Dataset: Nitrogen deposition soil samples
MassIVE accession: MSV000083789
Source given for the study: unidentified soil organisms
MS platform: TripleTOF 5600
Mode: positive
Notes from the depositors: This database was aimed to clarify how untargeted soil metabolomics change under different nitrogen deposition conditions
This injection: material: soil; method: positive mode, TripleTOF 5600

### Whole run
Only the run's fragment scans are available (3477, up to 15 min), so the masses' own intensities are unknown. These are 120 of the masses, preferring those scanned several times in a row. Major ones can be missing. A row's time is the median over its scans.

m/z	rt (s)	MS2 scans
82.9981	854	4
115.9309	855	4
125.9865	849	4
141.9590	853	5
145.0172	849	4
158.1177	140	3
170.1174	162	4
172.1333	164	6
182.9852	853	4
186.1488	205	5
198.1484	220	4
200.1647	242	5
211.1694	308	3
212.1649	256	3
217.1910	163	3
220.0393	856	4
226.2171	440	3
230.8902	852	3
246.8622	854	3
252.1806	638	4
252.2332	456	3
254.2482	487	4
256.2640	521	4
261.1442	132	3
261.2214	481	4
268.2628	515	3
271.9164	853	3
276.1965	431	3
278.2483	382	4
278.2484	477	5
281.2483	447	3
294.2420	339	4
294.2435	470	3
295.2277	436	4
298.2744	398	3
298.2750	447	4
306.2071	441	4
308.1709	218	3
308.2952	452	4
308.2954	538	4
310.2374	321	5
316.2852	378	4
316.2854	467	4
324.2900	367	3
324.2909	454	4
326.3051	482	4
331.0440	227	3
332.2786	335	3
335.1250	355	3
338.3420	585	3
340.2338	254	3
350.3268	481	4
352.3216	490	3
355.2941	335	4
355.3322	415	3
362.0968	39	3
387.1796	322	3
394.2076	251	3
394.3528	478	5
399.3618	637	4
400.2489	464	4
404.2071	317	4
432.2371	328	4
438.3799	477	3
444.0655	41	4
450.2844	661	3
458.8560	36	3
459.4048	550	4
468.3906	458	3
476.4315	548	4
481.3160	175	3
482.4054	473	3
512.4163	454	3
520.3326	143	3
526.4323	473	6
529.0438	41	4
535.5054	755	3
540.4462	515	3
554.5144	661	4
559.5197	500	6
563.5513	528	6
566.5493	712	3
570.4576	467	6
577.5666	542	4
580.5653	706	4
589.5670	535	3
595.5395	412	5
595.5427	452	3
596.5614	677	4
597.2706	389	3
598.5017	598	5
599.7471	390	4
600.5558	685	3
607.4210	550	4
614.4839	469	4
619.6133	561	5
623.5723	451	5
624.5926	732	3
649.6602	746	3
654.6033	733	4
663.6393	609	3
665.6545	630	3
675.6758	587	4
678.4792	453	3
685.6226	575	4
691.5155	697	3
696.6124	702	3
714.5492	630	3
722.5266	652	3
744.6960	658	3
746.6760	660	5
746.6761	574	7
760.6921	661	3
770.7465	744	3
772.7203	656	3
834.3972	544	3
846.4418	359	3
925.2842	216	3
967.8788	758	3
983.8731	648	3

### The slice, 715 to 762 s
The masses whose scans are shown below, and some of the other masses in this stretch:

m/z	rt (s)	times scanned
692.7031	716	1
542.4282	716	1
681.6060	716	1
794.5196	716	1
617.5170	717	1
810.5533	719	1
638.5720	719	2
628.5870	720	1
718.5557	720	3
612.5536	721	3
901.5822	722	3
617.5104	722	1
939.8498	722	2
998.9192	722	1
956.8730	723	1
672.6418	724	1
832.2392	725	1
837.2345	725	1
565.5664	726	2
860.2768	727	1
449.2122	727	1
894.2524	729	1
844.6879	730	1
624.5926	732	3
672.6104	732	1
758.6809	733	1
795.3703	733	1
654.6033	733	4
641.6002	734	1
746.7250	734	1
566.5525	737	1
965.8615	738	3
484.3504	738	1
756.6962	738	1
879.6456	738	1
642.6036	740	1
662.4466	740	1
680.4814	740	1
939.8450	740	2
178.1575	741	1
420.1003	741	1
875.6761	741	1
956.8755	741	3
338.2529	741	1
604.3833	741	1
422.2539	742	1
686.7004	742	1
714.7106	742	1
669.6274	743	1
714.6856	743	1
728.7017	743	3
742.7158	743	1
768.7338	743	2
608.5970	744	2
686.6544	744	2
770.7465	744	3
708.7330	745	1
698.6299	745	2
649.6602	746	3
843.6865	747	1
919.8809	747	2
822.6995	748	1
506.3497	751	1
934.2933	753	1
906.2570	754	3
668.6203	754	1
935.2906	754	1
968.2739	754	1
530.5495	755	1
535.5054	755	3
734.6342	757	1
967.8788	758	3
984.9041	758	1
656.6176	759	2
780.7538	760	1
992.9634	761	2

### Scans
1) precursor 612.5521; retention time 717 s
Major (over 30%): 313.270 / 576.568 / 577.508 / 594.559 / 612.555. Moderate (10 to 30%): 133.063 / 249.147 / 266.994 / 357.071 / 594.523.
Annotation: Ion formula probably C37H74NO5+. A better scan would help confirm this.

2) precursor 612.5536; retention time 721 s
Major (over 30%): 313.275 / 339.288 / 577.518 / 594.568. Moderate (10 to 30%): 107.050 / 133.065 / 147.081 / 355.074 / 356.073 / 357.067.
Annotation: The fragments point to diacylglycerol: DG 16:0_18:1, C37H70O5, [M+NH4]+.
Peak formulas, by exact mass: 107.050 C7H7O+; 133.065 C9H9O+; 147.081 C10H11O+; 313.275 C19H37O3+; 339.288 C21H39O3+; 577.518 C37H69O4+ (H2O + NH3 lost)

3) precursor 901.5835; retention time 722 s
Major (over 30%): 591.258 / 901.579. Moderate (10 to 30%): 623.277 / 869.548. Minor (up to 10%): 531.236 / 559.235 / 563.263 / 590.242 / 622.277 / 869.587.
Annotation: Ion formula probably C56H77N4O6+. Confidence 0.68.
Peak formulas, by exact mass: 559.235 C34H31N4O4+; 563.263 C34H35N4O4+; 591.258 C35H35N4O5+; 901.579 C56H77N4O6+ (precursor)

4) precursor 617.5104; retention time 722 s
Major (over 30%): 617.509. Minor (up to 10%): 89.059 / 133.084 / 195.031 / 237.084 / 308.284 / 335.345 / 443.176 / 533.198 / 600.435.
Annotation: Appears at about the same time as scan 2, and together they fit one molecule, C37H70O5, as [M+NH4]+ there and [M+Na]+ here. That would make the ion C37H70NaO5+.

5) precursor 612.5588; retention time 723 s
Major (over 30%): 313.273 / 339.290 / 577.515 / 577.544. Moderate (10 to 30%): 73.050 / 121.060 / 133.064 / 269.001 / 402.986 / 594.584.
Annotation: Ion formula probably C37H74NO5+. Confidence 0.84.
Peak formulas, by exact mass: 133.064 C9H9O+; 313.273 C19H37O3+; 339.290 C21H39O3+; 577.515 C37H69O4+ (H2O + NH3 lost)

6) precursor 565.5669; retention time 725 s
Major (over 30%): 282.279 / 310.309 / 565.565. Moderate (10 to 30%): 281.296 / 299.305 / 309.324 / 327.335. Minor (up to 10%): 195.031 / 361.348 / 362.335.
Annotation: [M+H]+ of C36H72N2O2; probably N-[2-(hexadecanoylamino)ethyl]octadecanamide, CCCCCCCCCCCCCCCCCC(=O)NCCNC(=O)CCCCCCCCCCCCCCC or a near isomer. Confidence 0.73. Class: Fatty Acyls.
Peak formulas, by exact mass: 281.296 C18H37N2+; 282.279 C18H36NO+; 299.305 C18H39N2O+; 309.324 C20H41N2+; 310.309 C20H40NO+; 327.335 C20H43N2O+; 565.565 C36H73N2O2+ (precursor)

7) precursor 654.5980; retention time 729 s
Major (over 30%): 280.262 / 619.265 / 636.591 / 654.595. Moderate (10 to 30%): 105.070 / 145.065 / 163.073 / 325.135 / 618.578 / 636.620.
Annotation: Losses from the precursor: H2O to 636.591, 2 H2O to 618.578.

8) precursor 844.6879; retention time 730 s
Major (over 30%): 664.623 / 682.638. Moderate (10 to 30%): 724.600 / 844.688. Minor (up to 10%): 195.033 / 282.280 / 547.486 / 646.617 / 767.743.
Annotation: Ion C48H94NO10+, likely [M+H]+ of C48H93NO10; structure open. Confidence 0.95.
Peak formulas, by exact mass: 282.280 C18H36NO+; 646.617 C42H80NO3+ (C6H14O7 lost); 664.623 C42H82NO4+ (C6H12O6 lost); 682.638 C42H84NO5+ (C6H10O5 lost); 844.688 C48H94NO10+ (precursor)

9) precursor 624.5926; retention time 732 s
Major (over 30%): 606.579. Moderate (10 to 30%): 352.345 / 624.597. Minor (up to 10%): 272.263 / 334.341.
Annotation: Tentatively the lipid Cer 39:1;O3 (C39H77NO4, [M+H]+). Confidence 0.53.
Peak formulas, by exact mass: 606.579 C39H76NO3+ (H2O lost); 624.597 C39H78NO4+ (precursor)

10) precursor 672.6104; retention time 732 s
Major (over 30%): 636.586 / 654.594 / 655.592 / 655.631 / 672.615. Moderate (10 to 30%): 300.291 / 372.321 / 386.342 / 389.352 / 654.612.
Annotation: Losses from the precursor: 2 H2O to 636.586.

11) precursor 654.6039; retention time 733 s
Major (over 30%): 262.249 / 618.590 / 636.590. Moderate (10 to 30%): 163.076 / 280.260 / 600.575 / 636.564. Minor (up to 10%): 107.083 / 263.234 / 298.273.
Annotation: Tentatively the lipid Cer 40:1;O4 (C40H79NO5, [M+H]+). A better scan would help confirm this. Confidence 0.68.
Peak formulas, by exact mass: 163.076 C10H11O2+; 298.273 C18H36NO2+; 600.575 C40H74NO2+ (3 H2O lost); 636.590 C40H78NO4+ (H2O lost)

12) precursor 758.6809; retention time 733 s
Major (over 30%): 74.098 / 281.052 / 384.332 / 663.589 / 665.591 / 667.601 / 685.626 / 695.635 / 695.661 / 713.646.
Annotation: Low-mass fragments fit 74.098 C4H12N+.

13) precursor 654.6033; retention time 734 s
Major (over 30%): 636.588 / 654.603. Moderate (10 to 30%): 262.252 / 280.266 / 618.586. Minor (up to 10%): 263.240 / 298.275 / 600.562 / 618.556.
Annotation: Tentatively the lipid Cer 40:1;O4 (C40H79NO5, [M+H]+). Confidence 0.66.
Peak formulas, by exact mass: 262.252 C18H32N+; 280.266 C18H34NO+; 298.275 C18H36NO2+; 600.562 C36H74NO5+ (C4H6 lost); 618.586 C40H76NO3+ (2 H2O lost); 636.588 C40H78NO4+ (H2O lost); 654.603 C40H80NO5+ (precursor)

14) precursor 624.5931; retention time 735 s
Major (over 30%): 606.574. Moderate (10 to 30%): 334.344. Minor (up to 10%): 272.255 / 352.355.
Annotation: Ion formula probably C39H78NO4+. A better scan would help confirm this.

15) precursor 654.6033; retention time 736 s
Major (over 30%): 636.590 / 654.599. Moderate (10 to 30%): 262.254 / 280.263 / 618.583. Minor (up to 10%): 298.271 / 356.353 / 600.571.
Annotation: Probably Cer 40:1;O4, C40H79NO5, as [M+H]+. A better scan would help confirm this. Confidence 0.73.
Peak formulas, by exact mass: 262.254 C18H32N+; 280.263 C18H34NO+; 356.353 C22H46NO2+; 600.571 C40H74NO2+ (3 H2O lost); 618.583 C40H76NO3+ (2 H2O lost); 636.590 C40H78NO4+ (H2O lost); 654.599 C40H80NO5+ (precursor)

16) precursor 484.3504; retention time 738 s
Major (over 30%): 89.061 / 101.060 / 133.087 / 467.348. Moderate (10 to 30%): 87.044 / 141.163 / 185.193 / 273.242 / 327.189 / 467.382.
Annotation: Low-mass fragments fit 141.163 C10H21+, 89.061 C4H9O2+, 87.044 C4H7O2+. Often a marker: 89.061 (polyethylene glycol unit); isomers are possible.

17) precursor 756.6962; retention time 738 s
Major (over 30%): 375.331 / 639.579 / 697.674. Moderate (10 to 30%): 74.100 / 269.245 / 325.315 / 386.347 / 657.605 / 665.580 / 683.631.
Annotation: Unassigned.

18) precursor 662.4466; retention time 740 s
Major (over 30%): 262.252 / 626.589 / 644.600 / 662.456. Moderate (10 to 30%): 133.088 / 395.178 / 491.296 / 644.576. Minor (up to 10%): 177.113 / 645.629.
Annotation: Unassigned.

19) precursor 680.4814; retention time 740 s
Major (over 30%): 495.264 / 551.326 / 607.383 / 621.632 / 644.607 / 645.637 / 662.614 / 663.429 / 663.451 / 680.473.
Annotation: Ion formula probably C42H67NO4P+.

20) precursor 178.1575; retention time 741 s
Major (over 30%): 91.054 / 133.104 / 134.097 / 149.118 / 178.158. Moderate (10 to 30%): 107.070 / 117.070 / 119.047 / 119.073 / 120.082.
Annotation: Ion formula probably C12H20N+.

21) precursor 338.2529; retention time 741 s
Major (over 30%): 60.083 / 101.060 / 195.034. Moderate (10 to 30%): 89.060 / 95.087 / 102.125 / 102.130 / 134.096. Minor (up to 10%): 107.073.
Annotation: Low-mass fragments fit 95.087 C7H11+, 89.060 C4H9O2+. Often a marker: 89.060 (polyethylene glycol unit); isomers are possible.

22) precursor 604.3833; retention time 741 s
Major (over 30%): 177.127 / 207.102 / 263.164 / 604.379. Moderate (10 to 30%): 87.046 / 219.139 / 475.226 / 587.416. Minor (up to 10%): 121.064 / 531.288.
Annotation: [M+NH4]+ of C34H50O8: Cc1cc(CCC(=O)OCCOCCOCCOC(=O)CCc2cc(C)c(O)c(C(C)(C)C)c2)cc(C(C)(C)C)c1O, or an isomer much like it. Confidence 0.96. Class: Benzene and substituted derivatives.
Chance of each structure for C34H50O8 [M+NH4]+: Cc1cc(CCC(=O)OCCOCCOCCOC(=O)CCc2cc(C)c(O)c(C(C)(C)C)c2)cc(C(C)(C)C)c1O (0.40); Cc1cc(O)c(C(C)(C)C)cc1CCC(=O)OCCOCCOCCOC(=O)CCc1cc(C(C)(C)C)c(O)cc1C (0.05); other (0.55)
Peak formulas, by exact mass: 121.064 C8H9O+; 177.127 C12H17O+; 207.102 C12H15O3+; 219.139 C14H19O2+; 263.164 C16H23O3+; 604.379 C34H54NO8+ (precursor)

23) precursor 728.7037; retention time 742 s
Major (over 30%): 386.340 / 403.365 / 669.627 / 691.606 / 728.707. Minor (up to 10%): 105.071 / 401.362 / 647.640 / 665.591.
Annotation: Losses from the precursor: C3H9N to 669.627. Low-mass fragments fit 105.071 C8H9+.

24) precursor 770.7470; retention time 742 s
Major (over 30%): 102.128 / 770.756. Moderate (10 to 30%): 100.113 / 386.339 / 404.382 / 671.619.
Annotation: Low-mass fragments fit 102.128 C6H16N+, 100.113 C6H14N+.

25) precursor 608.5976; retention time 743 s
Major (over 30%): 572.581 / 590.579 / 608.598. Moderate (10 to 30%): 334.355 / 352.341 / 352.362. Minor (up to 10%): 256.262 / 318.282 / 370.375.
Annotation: Ion formula probably C39H78NO3+. A better scan would help confirm this.

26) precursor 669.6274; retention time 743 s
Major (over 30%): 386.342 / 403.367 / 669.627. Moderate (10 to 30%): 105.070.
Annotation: [M+H]+ of C44H80N2O2; a weak lead is CCCCCCCCCCCCCCCCCC(=O)NCc1cccc(CNC(=O)CCCCCCCCCCCCCCCCC)c1 or something close to it. Confidence 0.60.
Peak formulas, by exact mass: 105.070 C8H9+; 386.342 C26H44NO+; 403.367 C26H47N2O+; 669.627 C44H81N2O2+ (precursor)

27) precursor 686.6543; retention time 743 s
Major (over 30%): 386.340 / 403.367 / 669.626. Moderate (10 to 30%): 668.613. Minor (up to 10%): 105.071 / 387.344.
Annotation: Appears at about the same time as scan 26, and the two masses fit one molecule, C44H80N2O2, as [M+H]+ there and [M+NH4]+ here. So this ion is probably C44H84N3O2+.
Chance of each structure for C44H80N2O2 [M+NH4]+: CCCCCCCCCCCCCCCCCC(=O)NCc1cccc(CNC(=O)CCCCCCCCCCCCCCCCC)c1 (0.48); CCCCCCCCCCCCCCCCCC(=O)NCc1ccc(CNC(=O)CCCCCCCCCCCCCCCCC)cc1 (0.03); other (0.49)
Peak formulas, by exact mass: 105.071 C8H9+; 386.340 C26H44NO+; 403.367 C26H47N2O+; 669.626 C44H81N2O2+ (NH3 lost)

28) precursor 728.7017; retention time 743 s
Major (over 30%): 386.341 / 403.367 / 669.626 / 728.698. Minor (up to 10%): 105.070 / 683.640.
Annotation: Tentative formulas, best first: C47H90N3O2+ 0.46. Losses from the precursor: C3H9N to 669.626.

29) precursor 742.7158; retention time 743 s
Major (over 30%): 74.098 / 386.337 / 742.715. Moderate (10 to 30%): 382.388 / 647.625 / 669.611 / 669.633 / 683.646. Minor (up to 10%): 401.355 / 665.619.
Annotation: Losses from the precursor: C3H9N to 683.646. Low-mass fragments fit 74.098 C4H12N+.

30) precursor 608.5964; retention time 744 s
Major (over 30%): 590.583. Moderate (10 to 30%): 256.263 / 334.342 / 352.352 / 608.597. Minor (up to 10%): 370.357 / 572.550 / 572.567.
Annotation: Ion formula C39H78NO3+; adduct and structure open. Confidence 0.92.
Peak formulas, by exact mass: 256.263 C16H34NO+; 590.583 C39H76NO2+ (H2O lost); 608.597 C39H78NO3+ (precursor)

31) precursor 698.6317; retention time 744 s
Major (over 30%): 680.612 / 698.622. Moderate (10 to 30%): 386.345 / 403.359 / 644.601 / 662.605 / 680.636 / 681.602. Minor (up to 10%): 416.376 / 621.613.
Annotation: Losses from the precursor: NH3 to 681.602, 3 H2O to 644.601.

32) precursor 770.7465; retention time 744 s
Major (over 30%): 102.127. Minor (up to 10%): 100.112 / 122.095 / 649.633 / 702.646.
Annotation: Low-mass fragments fit 102.127 C6H16N+, 100.112 C6H14N+.

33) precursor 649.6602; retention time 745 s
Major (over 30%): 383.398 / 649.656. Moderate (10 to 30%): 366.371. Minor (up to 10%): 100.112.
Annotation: [M+H]+ of C42H84N2O2; a weak lead is N-[6-(octadecanoylamino)hexyl]octadecanamide, CCCCCCCCCCCCCCCCCC(=O)NCCCCCCNC(=O)CCCCCCCCCCCCCCCCC or something close to it. Confidence 0.63.
Peak formulas, by exact mass: 100.112 C6H14N+; 366.371 C24H48NO+; 383.398 C24H51N2O+; 649.656 C42H85N2O2+ (precursor)

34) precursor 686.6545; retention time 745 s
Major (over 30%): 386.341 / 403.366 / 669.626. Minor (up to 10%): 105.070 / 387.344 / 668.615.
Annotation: Elutes with scan 26, and together they fit one molecule, C44H80N2O2, as [M+H]+ there and [M+NH4]+ here. The ion is then C44H84N3O2+.
Chance of each structure for C44H80N2O2 [M+NH4]+: CCCCCCCCCCCCCCCCCC(=O)NCc1cccc(CNC(=O)CCCCCCCCCCCCCCCCC)c1 (0.48); CCCCCCCCCCCCCCCCCC(=O)NCc1ccc(CNC(=O)CCCCCCCCCCCCCCCCC)cc1 (0.03); other (0.49)
Peak formulas, by exact mass: 105.070 C8H9+; 386.341 C26H44NO+; 403.366 C26H47N2O+; 669.626 C44H81N2O2+ (NH3 lost)

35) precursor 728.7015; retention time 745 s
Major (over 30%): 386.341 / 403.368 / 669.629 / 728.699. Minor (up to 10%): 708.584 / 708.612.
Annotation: Tentative formulas, best first: C47H90N3O2+ 0.39. Losses from the precursor: C3H9N to 669.629.

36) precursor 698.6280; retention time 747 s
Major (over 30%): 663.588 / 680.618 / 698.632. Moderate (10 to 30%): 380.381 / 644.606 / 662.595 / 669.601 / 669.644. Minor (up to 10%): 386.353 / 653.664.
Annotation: Ion formula probably C42H84NO6+. Confidence 0.83.
Peak formulas, by exact mass: 663.588 C42H79O5+ (H2O + NH3 lost); 669.601 C41H81O6+ (CH3N lost); 680.618 C42H82NO5+ (H2O lost); 698.632 C42H84NO6+ (precursor)

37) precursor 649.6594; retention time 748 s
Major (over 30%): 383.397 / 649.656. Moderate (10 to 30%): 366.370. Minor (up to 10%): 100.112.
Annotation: [M+H]+ of C42H84N2O2; a weak lead is N-[6-(octadecanoylamino)hexyl]octadecanamide, CCCCCCCCCCCCCCCCCC(=O)NCCCCCCNC(=O)CCCCCCCCCCCCCCCCC or something close to it. Confidence 0.63. Class: Fatty Acyls.
Peak formulas, by exact mass: 100.112 C6H14N+; 366.370 C24H48NO+; 383.397 C24H51N2O+; 649.656 C42H85N2O2+ (precursor)

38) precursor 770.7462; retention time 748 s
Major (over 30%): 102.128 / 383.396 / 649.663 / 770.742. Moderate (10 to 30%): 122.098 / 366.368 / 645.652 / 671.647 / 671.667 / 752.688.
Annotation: Low-mass fragments fit 122.098 C8H12N+, 102.128 C6H16N+.

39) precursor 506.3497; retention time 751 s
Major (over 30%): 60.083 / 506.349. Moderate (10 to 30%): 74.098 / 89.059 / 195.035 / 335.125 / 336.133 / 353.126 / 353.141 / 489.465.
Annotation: Low-mass fragments fit 89.059 C4H9O2+, 74.098 C4H12N+. Often a marker: 89.059 (polyethylene glycol unit); isomers are possible.

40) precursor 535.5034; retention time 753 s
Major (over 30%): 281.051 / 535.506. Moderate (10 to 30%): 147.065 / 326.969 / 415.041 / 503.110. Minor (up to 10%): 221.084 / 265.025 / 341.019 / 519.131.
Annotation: Likely siloxane background ion. Confidence 0.95.

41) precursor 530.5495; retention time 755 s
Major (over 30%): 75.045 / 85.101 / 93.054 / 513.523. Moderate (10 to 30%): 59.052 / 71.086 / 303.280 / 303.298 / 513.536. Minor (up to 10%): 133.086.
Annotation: Probably MG O-30:0, C33H68O3, as [M+NH4]+. Confidence 0.71.
Peak formulas, by exact mass: 71.086 C5H11+; 75.045 C3H7O2+; 85.101 C6H13+; 93.054 C3H9O3+; 513.523 C33H69O3+ (NH3 lost)

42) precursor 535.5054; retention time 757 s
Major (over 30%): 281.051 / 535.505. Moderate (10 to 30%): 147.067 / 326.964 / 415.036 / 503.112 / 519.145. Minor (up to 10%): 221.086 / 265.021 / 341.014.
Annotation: Comes out with scan 41, and the two masses fit one molecule, C33H68O3, as [M+NH4]+ there and [M+Na]+ here. Without that clue: Likely siloxane background ion. Confidence 0.95.

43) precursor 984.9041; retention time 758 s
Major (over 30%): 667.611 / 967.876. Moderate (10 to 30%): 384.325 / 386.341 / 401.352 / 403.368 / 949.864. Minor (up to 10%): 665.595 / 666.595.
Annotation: Losses from the precursor: NH3 to 967.876, H2O + NH3 to 949.864.

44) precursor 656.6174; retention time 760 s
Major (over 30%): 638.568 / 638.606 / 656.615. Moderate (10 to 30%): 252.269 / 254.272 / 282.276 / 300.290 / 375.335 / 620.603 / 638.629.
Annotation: Tentatively the lipid Cer 40:0;O4 (C40H81NO5, [M+H]+). Confidence 0.51.
Peak formulas, by exact mass: 252.269 C17H34N+; 300.290 C18H38NO2+; 620.603 C40H78NO3+ (2 H2O lost); 638.606 C40H80NO4+ (H2O lost); 656.615 C40H82NO5+ (precursor)

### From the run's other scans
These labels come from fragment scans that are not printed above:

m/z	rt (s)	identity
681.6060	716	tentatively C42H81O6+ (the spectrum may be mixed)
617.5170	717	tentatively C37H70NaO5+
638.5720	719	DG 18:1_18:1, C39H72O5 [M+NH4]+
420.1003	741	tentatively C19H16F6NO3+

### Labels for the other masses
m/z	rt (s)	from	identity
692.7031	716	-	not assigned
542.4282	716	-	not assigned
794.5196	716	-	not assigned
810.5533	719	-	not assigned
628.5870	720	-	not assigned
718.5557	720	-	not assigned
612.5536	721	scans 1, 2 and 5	DG 16:0_18:1, C37H70O5 [M+NH4]+
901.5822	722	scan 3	tentatively C56H77N4O6+
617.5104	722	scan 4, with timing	probably [M+Na]+ of the molecule that gives 612.5536 (DG 16:0_18:1)
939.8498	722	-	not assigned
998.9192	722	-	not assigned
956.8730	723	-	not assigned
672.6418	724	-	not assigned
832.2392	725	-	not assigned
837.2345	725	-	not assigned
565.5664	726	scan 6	likely N-[2-(hexadecanoylamino)ethyl]octadecanamide or an isomer, C36H72N2O2 [M+H]+, usually a lab contaminant
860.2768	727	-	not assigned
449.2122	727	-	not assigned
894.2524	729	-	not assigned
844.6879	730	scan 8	probably C48H93NO10 [M+H]+
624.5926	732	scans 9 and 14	tentatively Cer 39:1;O3, C39H77NO4 [M+H]+
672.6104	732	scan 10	not assigned
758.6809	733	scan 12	not assigned
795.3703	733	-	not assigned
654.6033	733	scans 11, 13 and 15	likely Cer 40:1;O4, C40H79NO5 [M+H]+
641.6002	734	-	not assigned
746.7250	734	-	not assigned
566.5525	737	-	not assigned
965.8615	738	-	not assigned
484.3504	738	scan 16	not assigned
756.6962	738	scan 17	not assigned
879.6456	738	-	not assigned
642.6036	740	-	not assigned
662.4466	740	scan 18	not assigned
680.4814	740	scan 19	tentatively C42H67NO4P+
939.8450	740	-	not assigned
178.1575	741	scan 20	tentatively C12H20N+
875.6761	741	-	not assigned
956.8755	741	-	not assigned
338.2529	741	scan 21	not assigned
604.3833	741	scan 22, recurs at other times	Cc1cc(CCC(=O)OCCOCCOCCOC(=O)CCc2cc(C)c(O)c(C(C)(C)C)c2)cc(C(C)(C)C)c1O or an isomer, C34H50O8 [M+NH4]+, usually a lab contaminant (perhaps background, or a peak's tail)
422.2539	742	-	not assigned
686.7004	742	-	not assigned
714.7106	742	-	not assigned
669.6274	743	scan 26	tentatively CCCCCCCCCCCCCCCCCC(=O)NCc1cccc(CNC(=O)CCCCCCCCCCCCCCCCC)c1 or an isomer, C44H80N2O2 [M+H]+, usually a lab contaminant
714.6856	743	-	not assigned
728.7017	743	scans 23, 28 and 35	not assigned
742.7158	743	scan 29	not assigned
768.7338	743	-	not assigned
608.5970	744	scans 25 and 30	tentatively C39H78NO3+
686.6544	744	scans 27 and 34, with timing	probably [M+NH4]+ of the molecule that gives 669.6274 (C44H80N2O2), usually a lab contaminant
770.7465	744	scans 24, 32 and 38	not assigned
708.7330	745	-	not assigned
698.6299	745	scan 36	tentatively C42H84NO6+
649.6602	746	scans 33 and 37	tentatively N-[6-(octadecanoylamino)hexyl]octadecanamide or an isomer, C42H84N2O2 [M+H]+, usually a lab contaminant
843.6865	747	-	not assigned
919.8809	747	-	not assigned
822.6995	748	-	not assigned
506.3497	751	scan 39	not assigned
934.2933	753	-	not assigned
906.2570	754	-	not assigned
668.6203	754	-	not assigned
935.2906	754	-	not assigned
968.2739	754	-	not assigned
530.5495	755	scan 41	likely MG O-30:0, C33H68O3 [M+NH4]+
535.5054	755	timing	probably [M+Na]+ of the molecule that gives 530.5495 (likely MG O-30:0)
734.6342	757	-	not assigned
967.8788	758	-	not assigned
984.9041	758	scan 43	not assigned
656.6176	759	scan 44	tentatively Cer 40:0;O4, C40H81NO5 [M+H]+
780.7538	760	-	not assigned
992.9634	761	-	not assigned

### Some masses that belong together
- At 721 s, 2 masses probably come from one molecule, DG 16:0_18:1 (C37H70O5): 612.5536 [M+NH4]+ and 617.5104 [M+Na]+.
- At 743 s, 2 masses probably come from one molecule, tentatively CCCCCCCCCCCCCCCCCC(=O)NCc1cccc(CNC(=O)CCCCCCCCCCCCCCCCC)c1 or an isomer (C44H80N2O2), usually a lab contaminant: 669.6274 [M+H]+ and 686.6544 [M+NH4]+.
- At 755 s, 2 masses probably come from one molecule, likely MG O-30:0 (C33H68O3): 530.5495 [M+NH4]+ and 535.5054 [M+Na]+.